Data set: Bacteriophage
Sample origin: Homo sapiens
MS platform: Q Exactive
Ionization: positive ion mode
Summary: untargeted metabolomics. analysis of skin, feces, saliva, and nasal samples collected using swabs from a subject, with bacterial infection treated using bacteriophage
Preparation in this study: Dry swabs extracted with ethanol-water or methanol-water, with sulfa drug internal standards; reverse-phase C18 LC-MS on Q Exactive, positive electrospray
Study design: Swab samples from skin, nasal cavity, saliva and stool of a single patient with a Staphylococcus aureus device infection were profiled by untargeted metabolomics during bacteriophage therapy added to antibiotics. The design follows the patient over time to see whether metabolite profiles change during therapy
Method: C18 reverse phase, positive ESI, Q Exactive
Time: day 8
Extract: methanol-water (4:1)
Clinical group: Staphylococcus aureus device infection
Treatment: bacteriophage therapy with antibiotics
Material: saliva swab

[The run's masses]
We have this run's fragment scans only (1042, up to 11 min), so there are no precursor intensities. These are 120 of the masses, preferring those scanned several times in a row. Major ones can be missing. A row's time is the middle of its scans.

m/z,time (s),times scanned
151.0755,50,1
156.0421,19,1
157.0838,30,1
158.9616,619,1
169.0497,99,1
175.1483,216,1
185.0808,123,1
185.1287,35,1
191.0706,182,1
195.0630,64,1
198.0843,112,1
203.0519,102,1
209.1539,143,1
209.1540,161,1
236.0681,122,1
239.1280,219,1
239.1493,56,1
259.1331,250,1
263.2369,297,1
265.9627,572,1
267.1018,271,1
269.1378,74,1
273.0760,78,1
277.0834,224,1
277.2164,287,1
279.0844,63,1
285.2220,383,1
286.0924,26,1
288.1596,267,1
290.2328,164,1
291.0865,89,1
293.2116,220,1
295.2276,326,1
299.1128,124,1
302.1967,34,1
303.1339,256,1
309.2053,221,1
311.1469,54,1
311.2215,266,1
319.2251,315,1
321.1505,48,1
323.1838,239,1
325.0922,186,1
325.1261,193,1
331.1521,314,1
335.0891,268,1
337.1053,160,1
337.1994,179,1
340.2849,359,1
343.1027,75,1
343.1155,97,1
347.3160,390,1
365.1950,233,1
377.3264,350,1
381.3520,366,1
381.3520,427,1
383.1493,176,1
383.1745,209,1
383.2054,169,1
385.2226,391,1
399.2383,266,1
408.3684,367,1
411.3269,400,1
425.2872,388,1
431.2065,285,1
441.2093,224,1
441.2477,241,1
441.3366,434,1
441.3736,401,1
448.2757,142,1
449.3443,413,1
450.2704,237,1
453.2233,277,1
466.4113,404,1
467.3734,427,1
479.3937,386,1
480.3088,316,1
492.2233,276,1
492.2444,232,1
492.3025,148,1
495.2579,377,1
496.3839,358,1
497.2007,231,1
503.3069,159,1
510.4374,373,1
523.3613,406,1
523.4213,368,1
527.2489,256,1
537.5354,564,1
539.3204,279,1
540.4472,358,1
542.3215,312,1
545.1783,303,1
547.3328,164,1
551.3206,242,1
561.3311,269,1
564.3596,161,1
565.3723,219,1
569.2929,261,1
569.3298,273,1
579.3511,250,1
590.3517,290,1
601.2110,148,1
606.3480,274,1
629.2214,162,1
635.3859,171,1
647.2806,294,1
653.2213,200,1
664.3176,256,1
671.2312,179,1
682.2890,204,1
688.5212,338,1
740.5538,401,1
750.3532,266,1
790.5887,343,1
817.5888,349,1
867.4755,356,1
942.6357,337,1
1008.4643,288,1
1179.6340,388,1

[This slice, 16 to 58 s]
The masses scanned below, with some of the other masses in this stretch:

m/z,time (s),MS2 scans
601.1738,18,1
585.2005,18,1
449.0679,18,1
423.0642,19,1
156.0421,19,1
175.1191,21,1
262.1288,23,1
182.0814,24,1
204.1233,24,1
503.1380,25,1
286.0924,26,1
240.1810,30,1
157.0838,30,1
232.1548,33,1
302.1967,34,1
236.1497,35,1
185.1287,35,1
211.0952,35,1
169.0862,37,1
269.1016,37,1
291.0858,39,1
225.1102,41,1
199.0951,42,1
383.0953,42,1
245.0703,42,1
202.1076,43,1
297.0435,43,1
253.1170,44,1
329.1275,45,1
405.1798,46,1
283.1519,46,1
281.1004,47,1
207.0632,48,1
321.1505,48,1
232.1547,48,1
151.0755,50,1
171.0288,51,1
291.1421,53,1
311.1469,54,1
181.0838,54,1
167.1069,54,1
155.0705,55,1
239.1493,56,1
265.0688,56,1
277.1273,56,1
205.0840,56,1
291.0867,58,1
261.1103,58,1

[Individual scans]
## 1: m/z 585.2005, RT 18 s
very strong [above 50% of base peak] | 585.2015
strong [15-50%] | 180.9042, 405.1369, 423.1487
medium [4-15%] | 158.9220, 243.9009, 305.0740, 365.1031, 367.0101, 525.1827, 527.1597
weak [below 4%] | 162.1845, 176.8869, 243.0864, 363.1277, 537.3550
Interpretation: Neutral losses: C6H10O5 to 423.1487, C6H12O6 to 405.1369. Formula: undetermined. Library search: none.

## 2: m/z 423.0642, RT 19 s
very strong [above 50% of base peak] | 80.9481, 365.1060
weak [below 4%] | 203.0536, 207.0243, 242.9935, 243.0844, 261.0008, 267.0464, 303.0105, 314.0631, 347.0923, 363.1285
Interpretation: Likely metal adduct ion. Confidence 0.55.

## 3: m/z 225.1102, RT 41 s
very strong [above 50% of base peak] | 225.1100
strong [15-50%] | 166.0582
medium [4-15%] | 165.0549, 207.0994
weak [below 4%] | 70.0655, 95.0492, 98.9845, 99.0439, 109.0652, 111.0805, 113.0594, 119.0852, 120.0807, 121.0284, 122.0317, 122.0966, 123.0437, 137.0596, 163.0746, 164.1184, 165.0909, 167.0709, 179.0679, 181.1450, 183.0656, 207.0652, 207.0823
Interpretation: Best ion formula, uncertain: C10H18NaO4+. This spectrum alone may not be enough to confirm it.

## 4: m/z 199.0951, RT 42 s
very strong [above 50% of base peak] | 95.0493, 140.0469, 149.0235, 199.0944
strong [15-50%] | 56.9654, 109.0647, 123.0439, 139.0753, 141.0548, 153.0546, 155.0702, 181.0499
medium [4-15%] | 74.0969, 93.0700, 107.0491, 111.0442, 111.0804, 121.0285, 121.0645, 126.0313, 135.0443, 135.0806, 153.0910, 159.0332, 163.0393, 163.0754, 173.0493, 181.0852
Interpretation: Neutral losses: H2O to 181.0852. Low-mass fragments fit 155.0702 C8H11O3+, 153.0546 C8H9O3+, 141.0548 C7H9O3+, 135.0806 C9H11O+, 123.0439 C7H7O2+, 111.0804 C7H11O+, 111.0442 C6H7O2+, 109.0647 C7H9O+, 107.0491 C7H7O+, 95.0493 C6H7O+, 93.0700 C7H9+. Formula: undetermined. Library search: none.

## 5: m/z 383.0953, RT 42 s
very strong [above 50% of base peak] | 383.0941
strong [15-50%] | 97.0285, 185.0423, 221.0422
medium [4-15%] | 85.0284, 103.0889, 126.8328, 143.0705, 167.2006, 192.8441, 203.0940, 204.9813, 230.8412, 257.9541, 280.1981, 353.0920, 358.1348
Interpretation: Best ion formula, uncertain: C15H20NaO10+. Confidence 0.80.
Possible structures for C15H20O10 [M+Na]+ (probability): Glucosyringic acid, COc1cc(C(=O)O)cc(OC)c1OC1OC(CO)C(O)C(O)C1O, p=0.08; COc1cc(C(=O)OC2OC(CO)C(O)C(O)C2O)cc(O)c1OC, p=0.05; COc1cc(C(=O)O)cc(CO)c1OC1OC(CO)C(O)C(O)C1O, p=0.03; something else, p=0.84
Peaks: 383.0941 C15H20NaO10+ (precursor); 221.0422 C9H10NaO5+; 185.0423 C6H10NaO5+; 143.0705 C7H11O3+; 97.0285 C5H5O2+; 85.0284 C4H5O2+

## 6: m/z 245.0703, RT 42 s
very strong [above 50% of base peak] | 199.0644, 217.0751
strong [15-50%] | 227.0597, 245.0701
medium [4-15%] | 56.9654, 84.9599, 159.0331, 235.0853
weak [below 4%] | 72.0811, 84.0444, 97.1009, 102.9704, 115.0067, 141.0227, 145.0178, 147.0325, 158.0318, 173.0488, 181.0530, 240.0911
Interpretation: Likely metal adduct ion. Confidence 0.85.

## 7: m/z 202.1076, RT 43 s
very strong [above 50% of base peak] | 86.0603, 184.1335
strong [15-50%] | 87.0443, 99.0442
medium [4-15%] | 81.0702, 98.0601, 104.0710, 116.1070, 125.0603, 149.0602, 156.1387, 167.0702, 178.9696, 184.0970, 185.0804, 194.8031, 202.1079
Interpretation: Best ion formula, uncertain: C9H16NO4+. Confidence 0.83. Class: Carboxylic acids and derivatives.
Peaks: 202.1079 C9H16NO4+ (precursor); 185.0804 C9H13O4+ (loss of NH3); 184.0970 C9H14NO3+ (loss of H2O); 167.0702 C9H11O3+ (loss of H2O + NH3); 149.0602 C9H9O2+ (loss of 2 H2O + NH3); 125.0603 C7H9O2+ (loss of C2H7NO2); 116.1070 C6H14NO+ (loss of C3H2O3); 104.0710 C4H10NO2+ (loss of C5H6O2); 99.0442 C5H7O2+; 98.0601 C5H8NO+; 87.0443 C4H7O2+; 86.0603 C4H8NO+; 81.0702 C6H9+

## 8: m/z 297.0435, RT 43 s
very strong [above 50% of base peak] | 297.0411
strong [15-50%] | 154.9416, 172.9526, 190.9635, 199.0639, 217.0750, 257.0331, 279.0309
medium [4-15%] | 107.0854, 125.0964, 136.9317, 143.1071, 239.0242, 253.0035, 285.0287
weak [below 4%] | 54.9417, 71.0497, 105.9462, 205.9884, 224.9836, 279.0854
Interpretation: Low-mass fragments fit 107.0854 C8H11+, 71.0497 C4H7O+. Formula: undetermined. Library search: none.

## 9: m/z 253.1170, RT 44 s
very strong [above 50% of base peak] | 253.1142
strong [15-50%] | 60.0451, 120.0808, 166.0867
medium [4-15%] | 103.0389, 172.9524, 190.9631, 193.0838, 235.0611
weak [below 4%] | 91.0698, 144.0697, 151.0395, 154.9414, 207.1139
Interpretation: Low-mass fragments fit 166.0867 C9H12NO2+, 120.0808 C8H10N+, 103.0389 C4H7O3+, 60.0451 C2H6NO+. Commonly read as 120.0808 (phenylalanine immonium), though other structures fit. Formula: undetermined. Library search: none.

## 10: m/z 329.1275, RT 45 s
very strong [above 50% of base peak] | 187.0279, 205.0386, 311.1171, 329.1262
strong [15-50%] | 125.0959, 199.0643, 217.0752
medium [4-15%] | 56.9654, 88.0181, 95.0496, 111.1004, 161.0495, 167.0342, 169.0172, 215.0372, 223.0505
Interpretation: Neutral losses: H2O to 311.1171. Low-mass fragments fit 125.0959 C8H13O+, 95.0496 C6H7O+. Formula candidates: C12H27O6P2+, score 0.41. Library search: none.

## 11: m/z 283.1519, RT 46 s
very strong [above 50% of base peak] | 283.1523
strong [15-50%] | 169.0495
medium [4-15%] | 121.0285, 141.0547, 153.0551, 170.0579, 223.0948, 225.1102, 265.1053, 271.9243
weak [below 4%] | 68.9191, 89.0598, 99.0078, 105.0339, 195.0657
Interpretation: Low-mass fragments fit 89.0598 C4H9O2+. Commonly read as 89.0598 (polyethylene glycol unit), though other structures fit. Formula: undetermined. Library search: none.

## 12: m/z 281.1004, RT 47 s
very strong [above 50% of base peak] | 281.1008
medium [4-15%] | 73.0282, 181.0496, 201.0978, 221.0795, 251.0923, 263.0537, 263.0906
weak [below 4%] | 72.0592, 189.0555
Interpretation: Best ion formula, uncertain: C10H13N6O4+. This scan alone may not settle the call.

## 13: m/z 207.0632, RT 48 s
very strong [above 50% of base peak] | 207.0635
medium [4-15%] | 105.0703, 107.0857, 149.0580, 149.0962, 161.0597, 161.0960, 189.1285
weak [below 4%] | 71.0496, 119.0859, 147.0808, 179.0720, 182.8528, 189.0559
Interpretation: Ion formula C9H12NaO4+; adduct and structure open. Another ion of the same compound would help confirm this.

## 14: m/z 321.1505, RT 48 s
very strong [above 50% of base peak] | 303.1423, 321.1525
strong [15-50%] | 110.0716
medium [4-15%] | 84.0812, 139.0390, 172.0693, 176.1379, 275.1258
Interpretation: Low-mass fragments fit 139.0390 C7H7O3+, 110.0716 C5H8N3+, 84.0812 C5H10N+. Commonly read as 110.0716 (histidine immonium), though other structures fit. Formula: undetermined. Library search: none.

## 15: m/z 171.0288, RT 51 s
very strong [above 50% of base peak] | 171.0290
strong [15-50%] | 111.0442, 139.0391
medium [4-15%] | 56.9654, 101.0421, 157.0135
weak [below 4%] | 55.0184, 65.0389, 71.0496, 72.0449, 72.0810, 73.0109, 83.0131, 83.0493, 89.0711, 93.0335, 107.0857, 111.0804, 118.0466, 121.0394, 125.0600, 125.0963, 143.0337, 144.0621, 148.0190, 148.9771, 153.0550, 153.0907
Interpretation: Best ion formula, uncertain: C7H7O5+. This spectrum alone may not be enough to confirm it.

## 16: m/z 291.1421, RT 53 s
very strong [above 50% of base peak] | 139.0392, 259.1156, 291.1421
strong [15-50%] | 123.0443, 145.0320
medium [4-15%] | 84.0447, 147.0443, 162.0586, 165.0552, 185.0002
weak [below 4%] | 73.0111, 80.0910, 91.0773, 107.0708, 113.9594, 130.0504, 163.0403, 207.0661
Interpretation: Neutral losses: CH4O to 259.1156. Low-mass fragments fit 123.0443 C7H7O2+, 84.0447 C4H6NO+. Formula candidates: C11H24NaO7+, score 0.27. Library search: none.

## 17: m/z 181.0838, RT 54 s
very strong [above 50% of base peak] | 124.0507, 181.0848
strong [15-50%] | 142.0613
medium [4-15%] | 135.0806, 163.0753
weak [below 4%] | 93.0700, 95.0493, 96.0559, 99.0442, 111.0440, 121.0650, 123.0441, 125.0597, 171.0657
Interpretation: Ion formula C8H14NaO3+; adduct and structure open. Another ion of the same compound would help confirm this.

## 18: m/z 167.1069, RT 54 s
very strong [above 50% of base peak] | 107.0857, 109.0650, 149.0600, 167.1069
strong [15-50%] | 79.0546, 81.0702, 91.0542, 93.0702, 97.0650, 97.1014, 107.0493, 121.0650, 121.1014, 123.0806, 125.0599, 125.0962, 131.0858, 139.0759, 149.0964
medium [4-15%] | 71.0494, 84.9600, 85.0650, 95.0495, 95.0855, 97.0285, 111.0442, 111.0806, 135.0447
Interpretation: C10H15O2+; most likely C10H14O2 as [M+H]+. No structure assigned. Confidence 0.84.
Peaks: 167.1069 C10H15O2+ (precursor); 149.0964 C10H13O+ (loss of H2O); 139.0759 C8H11O2+ (loss of C2H4); 131.0858 C10H11+ (loss of 2 H2O); 125.0962 C8H13O+ (loss of C2H2O); 125.0599 C7H9O2+ (loss of C3H6); 123.0806 C8H11O+ (loss of C2H4O); 121.1014 C9H13+ (loss of CH2O2); 121.0650 C8H9O+ (loss of C2H6O); 111.0806 C7H11O+ (loss of C3H4O); 111.0442 C6H7O2+ (loss of C4H8); 109.0650 C7H9O+ (loss of C3H6O); 107.0857 C8H11+ (loss of C2H4O2); 107.0493 C7H7O+ (loss of C3H8O); 97.1014 C7H13+ (loss of C3H2O2); 97.0650 C6H9O+ (loss of C4H6O); 97.0285 C5H5O2+ (loss of C5H10); 95.0855 C7H11+ (loss of C3H4O2); 95.0495 C6H7O+ (loss of C4H8O); 93.0702 C7H9+ (loss of C3H6O2); 91.0542 C7H7+ (loss of C3H8O2); 85.0650 C5H9O+ (loss of C5H6O); 81.0702 C6H9+ (loss of C4H6O2); 79.0546 C6H7+ (loss of C4H8O2); 71.0494 C4H7O+ (loss of C6H8O)

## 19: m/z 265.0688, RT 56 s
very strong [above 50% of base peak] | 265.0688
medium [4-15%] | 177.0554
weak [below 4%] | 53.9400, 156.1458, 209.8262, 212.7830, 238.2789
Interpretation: Ion formula C11H14NaO6+; adduct and structure open. Another ion of the same compound would help confirm this.

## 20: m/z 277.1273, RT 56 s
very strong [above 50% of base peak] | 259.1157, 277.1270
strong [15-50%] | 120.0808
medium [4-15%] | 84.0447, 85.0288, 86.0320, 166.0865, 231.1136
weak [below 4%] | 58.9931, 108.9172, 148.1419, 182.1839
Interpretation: Neutral losses: H2O to 259.1157. Low-mass fragments fit 120.0808 C8H10N+, 85.0288 C4H5O2+, 84.0447 C4H6NO+. Commonly read as 120.0808 (phenylalanine immonium), though other structures fit. Formula: undetermined. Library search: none.

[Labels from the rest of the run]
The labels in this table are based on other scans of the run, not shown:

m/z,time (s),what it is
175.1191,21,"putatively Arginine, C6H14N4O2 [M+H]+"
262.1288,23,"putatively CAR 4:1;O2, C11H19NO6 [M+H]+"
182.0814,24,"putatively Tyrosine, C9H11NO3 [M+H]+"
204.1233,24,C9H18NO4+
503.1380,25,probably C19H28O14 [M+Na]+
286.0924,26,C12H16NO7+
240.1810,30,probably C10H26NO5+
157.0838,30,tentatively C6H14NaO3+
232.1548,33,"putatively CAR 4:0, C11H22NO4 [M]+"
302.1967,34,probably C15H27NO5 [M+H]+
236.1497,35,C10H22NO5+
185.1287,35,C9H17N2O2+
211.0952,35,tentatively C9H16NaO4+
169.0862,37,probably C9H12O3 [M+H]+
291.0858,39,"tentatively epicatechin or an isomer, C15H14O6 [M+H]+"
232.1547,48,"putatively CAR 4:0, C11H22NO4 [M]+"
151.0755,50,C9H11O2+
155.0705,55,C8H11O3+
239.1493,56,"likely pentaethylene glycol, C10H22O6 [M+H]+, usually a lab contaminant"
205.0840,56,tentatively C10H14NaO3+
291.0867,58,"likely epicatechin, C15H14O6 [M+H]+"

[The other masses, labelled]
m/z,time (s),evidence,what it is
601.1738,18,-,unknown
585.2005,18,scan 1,unknown
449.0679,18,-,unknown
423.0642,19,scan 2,probably a metal adduct ion
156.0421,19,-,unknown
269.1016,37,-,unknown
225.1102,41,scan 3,tentatively C10H18NaO4+
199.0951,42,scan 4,unknown
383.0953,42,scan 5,tentatively C15H20NaO10+
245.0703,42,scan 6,probably a metal adduct ion
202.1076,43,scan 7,tentatively C9H16NO4+
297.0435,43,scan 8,unknown
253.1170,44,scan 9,unknown
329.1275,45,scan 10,unknown
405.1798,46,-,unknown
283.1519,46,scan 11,unknown
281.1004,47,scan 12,tentatively C10H13N6O4+
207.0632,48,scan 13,probably C9H12NaO4+
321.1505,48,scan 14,unknown
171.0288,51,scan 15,tentatively C7H7O5+
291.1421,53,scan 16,unknown
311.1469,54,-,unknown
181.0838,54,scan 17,probably C8H14NaO3+
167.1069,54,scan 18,probably C10H14O2 [M+H]+
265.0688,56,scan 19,probably C11H14NaO6+
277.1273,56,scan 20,unknown
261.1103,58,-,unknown